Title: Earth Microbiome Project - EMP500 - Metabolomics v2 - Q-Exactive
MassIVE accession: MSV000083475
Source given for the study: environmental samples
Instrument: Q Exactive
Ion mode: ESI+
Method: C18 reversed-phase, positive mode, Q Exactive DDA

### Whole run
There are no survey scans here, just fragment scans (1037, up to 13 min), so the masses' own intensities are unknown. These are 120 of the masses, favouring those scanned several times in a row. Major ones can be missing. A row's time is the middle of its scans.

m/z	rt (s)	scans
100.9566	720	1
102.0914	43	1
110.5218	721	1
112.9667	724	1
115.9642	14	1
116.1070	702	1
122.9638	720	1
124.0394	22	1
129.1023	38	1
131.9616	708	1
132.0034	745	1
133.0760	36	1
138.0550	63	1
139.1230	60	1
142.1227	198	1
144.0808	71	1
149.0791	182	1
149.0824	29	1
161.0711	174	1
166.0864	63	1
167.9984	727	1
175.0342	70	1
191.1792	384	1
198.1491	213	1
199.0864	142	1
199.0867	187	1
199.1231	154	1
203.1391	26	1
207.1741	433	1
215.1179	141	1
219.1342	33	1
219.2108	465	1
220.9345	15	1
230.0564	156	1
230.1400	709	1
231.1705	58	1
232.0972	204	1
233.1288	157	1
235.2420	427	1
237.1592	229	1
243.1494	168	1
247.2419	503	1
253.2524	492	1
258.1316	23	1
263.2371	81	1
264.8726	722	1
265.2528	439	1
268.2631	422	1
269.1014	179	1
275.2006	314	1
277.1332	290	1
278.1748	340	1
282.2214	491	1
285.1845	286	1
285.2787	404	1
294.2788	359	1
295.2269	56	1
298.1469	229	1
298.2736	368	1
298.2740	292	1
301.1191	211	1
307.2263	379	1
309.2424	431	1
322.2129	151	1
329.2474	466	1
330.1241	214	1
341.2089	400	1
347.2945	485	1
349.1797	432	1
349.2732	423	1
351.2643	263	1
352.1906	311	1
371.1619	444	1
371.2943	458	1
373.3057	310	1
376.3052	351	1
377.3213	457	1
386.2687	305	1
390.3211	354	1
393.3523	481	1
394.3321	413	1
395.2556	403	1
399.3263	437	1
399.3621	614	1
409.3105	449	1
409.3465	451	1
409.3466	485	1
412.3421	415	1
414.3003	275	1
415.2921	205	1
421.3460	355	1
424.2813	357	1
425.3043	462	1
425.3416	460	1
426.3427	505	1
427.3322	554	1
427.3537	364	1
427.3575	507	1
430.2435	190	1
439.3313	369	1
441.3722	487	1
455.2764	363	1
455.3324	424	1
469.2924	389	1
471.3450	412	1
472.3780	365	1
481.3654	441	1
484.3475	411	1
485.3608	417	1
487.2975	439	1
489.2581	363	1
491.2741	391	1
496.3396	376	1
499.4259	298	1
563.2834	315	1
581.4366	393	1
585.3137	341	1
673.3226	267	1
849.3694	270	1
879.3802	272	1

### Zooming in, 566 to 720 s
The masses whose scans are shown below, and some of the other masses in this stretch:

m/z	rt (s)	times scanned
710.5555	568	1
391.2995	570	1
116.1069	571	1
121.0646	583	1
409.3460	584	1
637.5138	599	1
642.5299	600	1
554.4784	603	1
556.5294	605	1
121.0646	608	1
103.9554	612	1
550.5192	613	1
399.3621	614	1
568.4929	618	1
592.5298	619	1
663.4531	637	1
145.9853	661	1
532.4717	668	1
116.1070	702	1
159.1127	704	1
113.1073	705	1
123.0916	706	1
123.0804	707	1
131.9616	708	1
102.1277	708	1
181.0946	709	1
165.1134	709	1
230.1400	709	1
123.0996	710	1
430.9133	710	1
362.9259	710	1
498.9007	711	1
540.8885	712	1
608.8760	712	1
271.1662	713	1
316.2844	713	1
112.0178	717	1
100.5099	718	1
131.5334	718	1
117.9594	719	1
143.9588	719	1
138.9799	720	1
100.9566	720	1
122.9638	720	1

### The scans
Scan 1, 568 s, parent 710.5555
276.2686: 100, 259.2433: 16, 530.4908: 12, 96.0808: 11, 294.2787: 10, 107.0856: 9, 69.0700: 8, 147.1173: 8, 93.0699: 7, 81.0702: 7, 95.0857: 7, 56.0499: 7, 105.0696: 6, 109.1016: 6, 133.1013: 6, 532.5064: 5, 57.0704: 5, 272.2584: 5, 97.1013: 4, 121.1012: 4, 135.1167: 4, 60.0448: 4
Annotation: Ion formula C41H76NO8+; adduct and structure open. Likely class: Sphingolipids.
Annotated peaks: 294.2787 = C19H36NO+; 276.2686 = C19H34N+; 272.2584 = C16H34NO2+; 147.1173 = C11H15+; 135.1167 = C10H15+; 133.1013 = C10H13+; 121.1012 = C9H13+; 109.1016 = C8H13+; 107.0856 = C8H11+; 105.0696 = C8H9+; 97.1013 = C7H13+; 96.0808 = C6H10N+; 95.0857 = C7H11+; 93.0699 = C7H9+; 81.0702 = C6H9+; 69.0700 = C5H9+; 60.0448 = C2H6NO+; 57.0704 = C4H9+; 56.0499 = C3H6N+

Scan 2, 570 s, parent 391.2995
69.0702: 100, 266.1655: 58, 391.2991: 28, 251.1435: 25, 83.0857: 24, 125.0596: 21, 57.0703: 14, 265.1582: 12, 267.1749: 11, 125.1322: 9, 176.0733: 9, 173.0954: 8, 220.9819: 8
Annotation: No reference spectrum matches. No confident formula. Low-mass fragments fit 125.1322 C9H17+, 125.0596 C7H9O2+, 83.0857 C6H11+, 69.0702 C5H9+, 57.0703 C4H9+.

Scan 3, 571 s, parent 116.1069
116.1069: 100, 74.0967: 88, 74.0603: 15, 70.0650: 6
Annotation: Ion formula C6H14NO+; adduct and structure open.
Annotated peaks: 116.1069 = C6H14NO+ precursor; 74.0967 = C4H12N+ (loss of C2H2O); 74.0603 = C3H8NO+ (loss of C3H6); 70.0650 = C4H8N+ (loss of C2H6O)

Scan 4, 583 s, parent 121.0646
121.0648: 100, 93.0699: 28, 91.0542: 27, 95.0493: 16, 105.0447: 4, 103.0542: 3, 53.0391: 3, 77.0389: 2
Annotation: Ion formula C8H9O+; adduct and structure open. Likely class: Benzene and substituted derivatives.
Annotated peaks: 121.0648 = C8H9O+ precursor; 103.0542 = C8H7+ (loss of H2O); 95.0493 = C6H7O+ (loss of C2H2); 93.0699 = C7H9+ (loss of CO); 91.0542 = C7H7+ (loss of CH2O); 77.0389 = C6H5+ (loss of C2H4O); 53.0391 = C4H5+ (loss of C4H4O)

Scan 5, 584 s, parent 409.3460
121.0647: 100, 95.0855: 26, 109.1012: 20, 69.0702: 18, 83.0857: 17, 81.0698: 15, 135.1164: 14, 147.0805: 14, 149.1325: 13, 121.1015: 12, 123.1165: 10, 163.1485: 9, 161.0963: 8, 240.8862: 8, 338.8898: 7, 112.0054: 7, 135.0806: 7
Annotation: Ion formula C29H45O+; adduct and structure open. Likely class: Steroids and steroid derivatives.
Annotated peaks: 163.1485 = C12H19+; 161.0963 = C11H13O+; 149.1325 = C11H17+; 147.0805 = C10H11O+; 135.1164 = C10H15+; 135.0806 = C9H11O+; 123.1165 = C9H15+; 121.1015 = C9H13+; 121.0647 = C8H9O+; 109.1012 = C8H13+; 95.0855 = C7H11+; 83.0857 = C6H11+; 81.0698 = C6H9+; 69.0702 = C5H9+

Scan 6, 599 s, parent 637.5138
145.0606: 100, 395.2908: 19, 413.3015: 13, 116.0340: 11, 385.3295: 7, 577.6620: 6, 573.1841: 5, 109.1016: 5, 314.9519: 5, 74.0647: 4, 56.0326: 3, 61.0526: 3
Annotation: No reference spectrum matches. Formula candidates: C37H69N2O6+ 0.28. Low-mass fragments fit 145.0606 C5H9N2O3+, 116.0340 C4H6NO3+, 109.1016 C8H13+.

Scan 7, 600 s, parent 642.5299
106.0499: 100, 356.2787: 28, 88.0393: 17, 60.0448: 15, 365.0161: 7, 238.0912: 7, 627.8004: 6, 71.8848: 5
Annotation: Ion formula C37H72NO7+; adduct and structure open. Likely class: Carboxylic acids and derivatives.
Annotated peaks: 356.2787 = C20H38NO4+; 238.0912 = C8H16NO7+; 106.0499 = C3H8NO3+; 88.0393 = C3H6NO2+; 60.0448 = C2H6NO+

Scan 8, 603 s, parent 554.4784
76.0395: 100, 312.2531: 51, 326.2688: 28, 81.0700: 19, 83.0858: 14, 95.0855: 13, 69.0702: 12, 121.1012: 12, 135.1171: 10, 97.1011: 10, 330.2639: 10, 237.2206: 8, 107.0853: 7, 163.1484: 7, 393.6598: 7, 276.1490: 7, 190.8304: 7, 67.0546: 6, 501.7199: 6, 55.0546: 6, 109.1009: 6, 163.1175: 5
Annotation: C33H64NO5+; most likely C33H63NO5 as [M+H]+. No structure assigned. Likely class: Carboxylic acids and derivatives.
Possible structures for C33H63NO5 [M+H]+ (probability): Topostin B-553, CCCCCCCCCCCCCC(CC(=O)NCC(=O)O)OC(=O)CCCCCCCCCCCC(C)C: 15%; CC(C)CCCCCCCCCCCC(=O)OC(CCCCCCCCCCC(C)C)CC(=O)NCC(=O)O: 12%; none of these: 73%
Annotated peaks: 330.2639 = C18H36NO4+; 326.2688 = C19H36NO3+; 312.2531 = C18H34NO3+; 237.2206 = C16H29O+; 163.1484 = C12H19+; 135.1171 = C10H15+; 121.1012 = C9H13+; 109.1009 = C8H13+; 107.0853 = C8H11+; 97.1011 = C7H13+; 95.0855 = C7H11+; 83.0858 = C6H11+; 81.0700 = C6H9+; 76.0395 = C2H6NO2+; 69.0702 = C5H9+; 67.0546 = C5H7+; 55.0546 = C4H7+

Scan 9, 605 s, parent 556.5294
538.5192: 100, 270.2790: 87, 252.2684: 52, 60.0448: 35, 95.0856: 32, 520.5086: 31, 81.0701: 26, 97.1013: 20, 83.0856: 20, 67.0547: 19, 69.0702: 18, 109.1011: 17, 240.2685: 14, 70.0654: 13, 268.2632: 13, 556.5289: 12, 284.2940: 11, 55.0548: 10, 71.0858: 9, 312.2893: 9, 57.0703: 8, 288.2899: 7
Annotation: C34H70NO4+; most likely C34H69NO4 as [M+H]+. No structure assigned. Likely class: Sphingolipids.
Annotated peaks: 556.5289 = C34H70NO4+ precursor; 538.5192 = C34H68NO3+ (loss of H2O); 520.5086 = C34H66NO2+ (loss of 2 H2O); 312.2893 = C19H38NO2+; 288.2899 = C17H38NO2+; 284.2940 = C18H38NO+; 270.2790 = C17H36NO+; 268.2632 = C17H34NO+; 252.2684 = C17H34N+; 240.2685 = C16H34N+; 109.1011 = C8H13+; 97.1013 = C7H13+; 95.0856 = C7H11+; 83.0856 = C6H11+; 81.0701 = C6H9+; 71.0858 = C5H11+; 70.0654 = C4H8N+; 69.0702 = C5H9+; 67.0547 = C5H7+; 60.0448 = C2H6NO+; 57.0703 = C4H9+; 55.0548 = C4H7+

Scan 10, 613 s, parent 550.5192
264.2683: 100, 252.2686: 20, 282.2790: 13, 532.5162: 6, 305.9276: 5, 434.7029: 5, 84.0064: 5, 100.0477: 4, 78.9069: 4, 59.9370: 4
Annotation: Fragments are those of a ceramide. Mass fits Cer 18:1;O2/17:1, C35H67NO3, as [M+H]+.
Annotated peaks: 282.2790 = C18H36NO+; 264.2683 = C18H34N+; 252.2686 = C17H34N+

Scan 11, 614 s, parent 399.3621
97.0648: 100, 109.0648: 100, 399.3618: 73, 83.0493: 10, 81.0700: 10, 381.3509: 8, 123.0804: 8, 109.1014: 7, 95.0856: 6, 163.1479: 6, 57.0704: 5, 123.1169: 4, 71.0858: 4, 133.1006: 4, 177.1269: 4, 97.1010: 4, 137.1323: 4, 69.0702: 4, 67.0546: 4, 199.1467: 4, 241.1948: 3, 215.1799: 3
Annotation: [M+H]+ of C28H46O; best candidate, uncertain: campest-4-en-3-one, CC(C)C(C)CCC(C)C1CCC2C3CCC4=CC(=O)CCC4(C)C3CCC12C. Likely class: Steroids and steroid derivatives.
Possible structures for C28H46O [M+H]+ (probability): campest-4-en-3-one, CC(C)C(C)CCC(C)C1CCC2C3CCC4=CC(=O)CCC4(C)C3CCC12C: 68%; CCC(C)CCCC(C)C1CCC2C3CCC4=CC(=O)CCC4(C)C3CCC12C: 3%; none of these: 29%
Annotated peaks: 399.3618 = C28H47O+ precursor; 381.3509 = C28H45+ (loss of H2O); 163.1479 = C12H19+; 123.1169 = C9H15+; 123.0804 = C8H11O+; 109.1014 = C8H13+; 109.0648 = C7H9O+; 97.0648 = C6H9O+; 95.0856 = C7H11+; 83.0493 = C5H7O+; 81.0700 = C6H9+; 57.0704 = C4H9+

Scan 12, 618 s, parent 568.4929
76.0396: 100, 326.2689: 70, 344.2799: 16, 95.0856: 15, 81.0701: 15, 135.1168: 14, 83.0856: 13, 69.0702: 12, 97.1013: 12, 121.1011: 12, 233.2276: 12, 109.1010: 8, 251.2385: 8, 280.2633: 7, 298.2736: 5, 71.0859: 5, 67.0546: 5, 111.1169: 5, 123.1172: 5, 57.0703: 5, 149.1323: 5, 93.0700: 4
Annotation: Ion formula C34H66NO5+; adduct and structure open. Likely class: Carboxylic acids and derivatives.
Annotated peaks: 344.2799 = C19H38NO4+; 326.2689 = C19H36NO3+; 298.2736 = C18H36NO2+; 280.2633 = C18H34NO+; 149.1323 = C11H17+; 135.1168 = C10H15+; 123.1172 = C9H15+; 121.1011 = C9H13+; 111.1169 = C8H15+; 109.1010 = C8H13+; 97.1013 = C7H13+; 95.0856 = C7H11+; 93.0700 = C7H9+; 83.0856 = C6H11+; 81.0701 = C6H9+; 76.0396 = C2H6NO2+; 71.0859 = C5H11+; 69.0702 = C5H9+; 67.0546 = C5H7+; 57.0703 = C4H9+

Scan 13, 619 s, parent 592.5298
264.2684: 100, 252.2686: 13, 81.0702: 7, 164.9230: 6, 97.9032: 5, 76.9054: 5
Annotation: Tentative composition C37H70NO4+.
Annotated peaks: 264.2684 = C18H34N+; 252.2686 = C17H34N+; 81.0702 = C6H9+

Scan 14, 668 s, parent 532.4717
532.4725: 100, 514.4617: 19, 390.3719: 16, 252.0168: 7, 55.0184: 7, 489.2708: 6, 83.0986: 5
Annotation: Ion formula C34H62NO3+; adduct and structure open.
Annotated peaks: 532.4725 = C34H62NO3+ precursor; 514.4617 = C34H60NO2+ (loss of H2O); 390.3719 = C26H48NO+; 55.0184 = C3H3O+

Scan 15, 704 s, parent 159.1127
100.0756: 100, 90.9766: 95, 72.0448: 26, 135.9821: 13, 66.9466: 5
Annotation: C7H15N2O2+; most likely C7H14N2O2 as [M+H]+. No structure assigned. Another ion of the same compound would help confirm this.
Annotated peaks: 100.0756 = C5H10NO+ (loss of C2H5NO); 72.0448 = C3H6NO+ (loss of C4H9NO)

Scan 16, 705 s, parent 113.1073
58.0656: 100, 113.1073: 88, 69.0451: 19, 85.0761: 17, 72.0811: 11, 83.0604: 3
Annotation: C6H13N2+; most likely C6H12N2 as [M+H]+. No structure assigned. Likely class: Organonitrogen compounds.
Possible structures for C6H13N2 [M]+ (probability): cyanomethyl-ethyl-dimethylazanium, CC[N+](C)(C)CC#N: 15%; none of these: 85%
Annotated peaks: 113.1073 = C6H13N2+ precursor; 85.0761 = C4H9N2+ (loss of C2H4); 72.0811 = C4H10N+ (loss of C2H3N); 69.0451 = C3H5N2+ (loss of C3H8); 58.0656 = C3H8N+ (loss of C3H5N)

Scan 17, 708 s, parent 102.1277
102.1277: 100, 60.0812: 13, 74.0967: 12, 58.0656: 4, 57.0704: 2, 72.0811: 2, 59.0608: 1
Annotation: Ion formula C6H16N+; adduct and structure open. Likely class: Organonitrogen compounds.
Annotated peaks: 102.1277 = C6H16N+ precursor; 74.0967 = C4H12N+ (loss of C2H4); 72.0811 = C4H10N+ (loss of C2H6); 60.0812 = C3H10N+ (loss of C3H6); 58.0656 = C3H8N+ (loss of C3H8); 57.0704 = C4H9+ (loss of C2H7N)

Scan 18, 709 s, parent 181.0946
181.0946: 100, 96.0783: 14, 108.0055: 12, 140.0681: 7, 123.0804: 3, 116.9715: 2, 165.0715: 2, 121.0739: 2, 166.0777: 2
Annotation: C7H14N2NaO2+; most likely C7H14N2O2 as [M+Na]+. No structure assigned.
Possible structures for C7H14N2O2 [M+Na]+ (probability): N-(diethylcarbamoyl)acetamide, CCN(CC)C(=O)NC(C)=O: 27%; none of these: 73%
Annotated peaks: 181.0946 = C7H14N2NaO2+ precursor; 140.0681 = C5H11NNaO2+ (loss of C2H3N); 121.0739 = C5H10N2Na+ (loss of C2H4O2); 108.0055 = C3H3NNaO2+ (loss of C4H11N); 96.0783 = C4H11NNa+ (loss of C3H3NO2)

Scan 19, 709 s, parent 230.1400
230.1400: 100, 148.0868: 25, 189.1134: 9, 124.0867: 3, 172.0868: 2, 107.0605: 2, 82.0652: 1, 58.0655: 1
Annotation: Ion formula C12H16N5+; adduct and structure open. Likely class: Diazines.
Annotated peaks: 230.1400 = C12H16N5+ precursor; 189.1134 = C10H13N4+ (loss of C2H3N); 172.0868 = C10H10N3+ (loss of C2H6N2); 148.0868 = C8H10N3+ (loss of C4H6N2); 124.0867 = C6H10N3+; 107.0605 = C6H7N2+; 82.0652 = C5H8N+; 58.0655 = C3H8N+

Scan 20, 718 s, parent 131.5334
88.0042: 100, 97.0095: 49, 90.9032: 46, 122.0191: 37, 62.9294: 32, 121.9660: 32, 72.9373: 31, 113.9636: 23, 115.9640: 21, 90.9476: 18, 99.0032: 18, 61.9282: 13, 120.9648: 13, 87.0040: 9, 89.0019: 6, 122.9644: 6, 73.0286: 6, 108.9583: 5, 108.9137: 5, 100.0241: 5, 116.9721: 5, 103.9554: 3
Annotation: Reads as inorganic or metal-containing ion. This scan alone may not settle the call.

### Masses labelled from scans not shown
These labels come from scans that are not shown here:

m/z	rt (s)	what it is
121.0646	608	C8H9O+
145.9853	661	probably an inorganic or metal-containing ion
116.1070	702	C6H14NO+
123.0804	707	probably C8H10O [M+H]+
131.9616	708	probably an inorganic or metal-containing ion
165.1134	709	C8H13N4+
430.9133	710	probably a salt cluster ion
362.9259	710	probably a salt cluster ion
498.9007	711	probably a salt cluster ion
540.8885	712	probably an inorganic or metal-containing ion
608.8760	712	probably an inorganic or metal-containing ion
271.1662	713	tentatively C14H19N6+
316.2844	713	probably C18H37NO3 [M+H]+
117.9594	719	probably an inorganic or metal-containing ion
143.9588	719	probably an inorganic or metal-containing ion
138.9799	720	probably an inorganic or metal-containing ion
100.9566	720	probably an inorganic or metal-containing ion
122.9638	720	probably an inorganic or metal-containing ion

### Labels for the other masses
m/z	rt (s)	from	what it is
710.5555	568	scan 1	C41H76NO8+
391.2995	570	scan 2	unassigned
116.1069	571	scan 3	C6H14NO+
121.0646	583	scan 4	C8H9O+
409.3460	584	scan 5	C29H45O+
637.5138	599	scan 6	unassigned
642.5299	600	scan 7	C37H72NO7+
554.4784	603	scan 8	probably C33H63NO5 [M+H]+
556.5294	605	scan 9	probably C34H69NO4 [M+H]+
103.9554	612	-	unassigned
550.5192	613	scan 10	Cer 18:1;O2/17:1, C35H67NO3 [M+H]+
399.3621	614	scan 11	tentatively campest-4-en-3-one, C28H46O [M+H]+
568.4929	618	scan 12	C34H66NO5+
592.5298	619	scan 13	tentatively C37H70NO4+
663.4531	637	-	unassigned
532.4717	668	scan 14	C34H62NO3+
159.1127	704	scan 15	probably C7H14N2O2 [M+H]+
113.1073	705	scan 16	probably C6H12N2 [M+H]+
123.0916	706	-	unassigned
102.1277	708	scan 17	C6H16N+
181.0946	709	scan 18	probably C7H14N2O2 [M+Na]+
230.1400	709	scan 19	C12H16N5+
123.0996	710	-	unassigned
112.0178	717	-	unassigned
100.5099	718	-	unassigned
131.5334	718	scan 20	probably an inorganic or metal-containing ion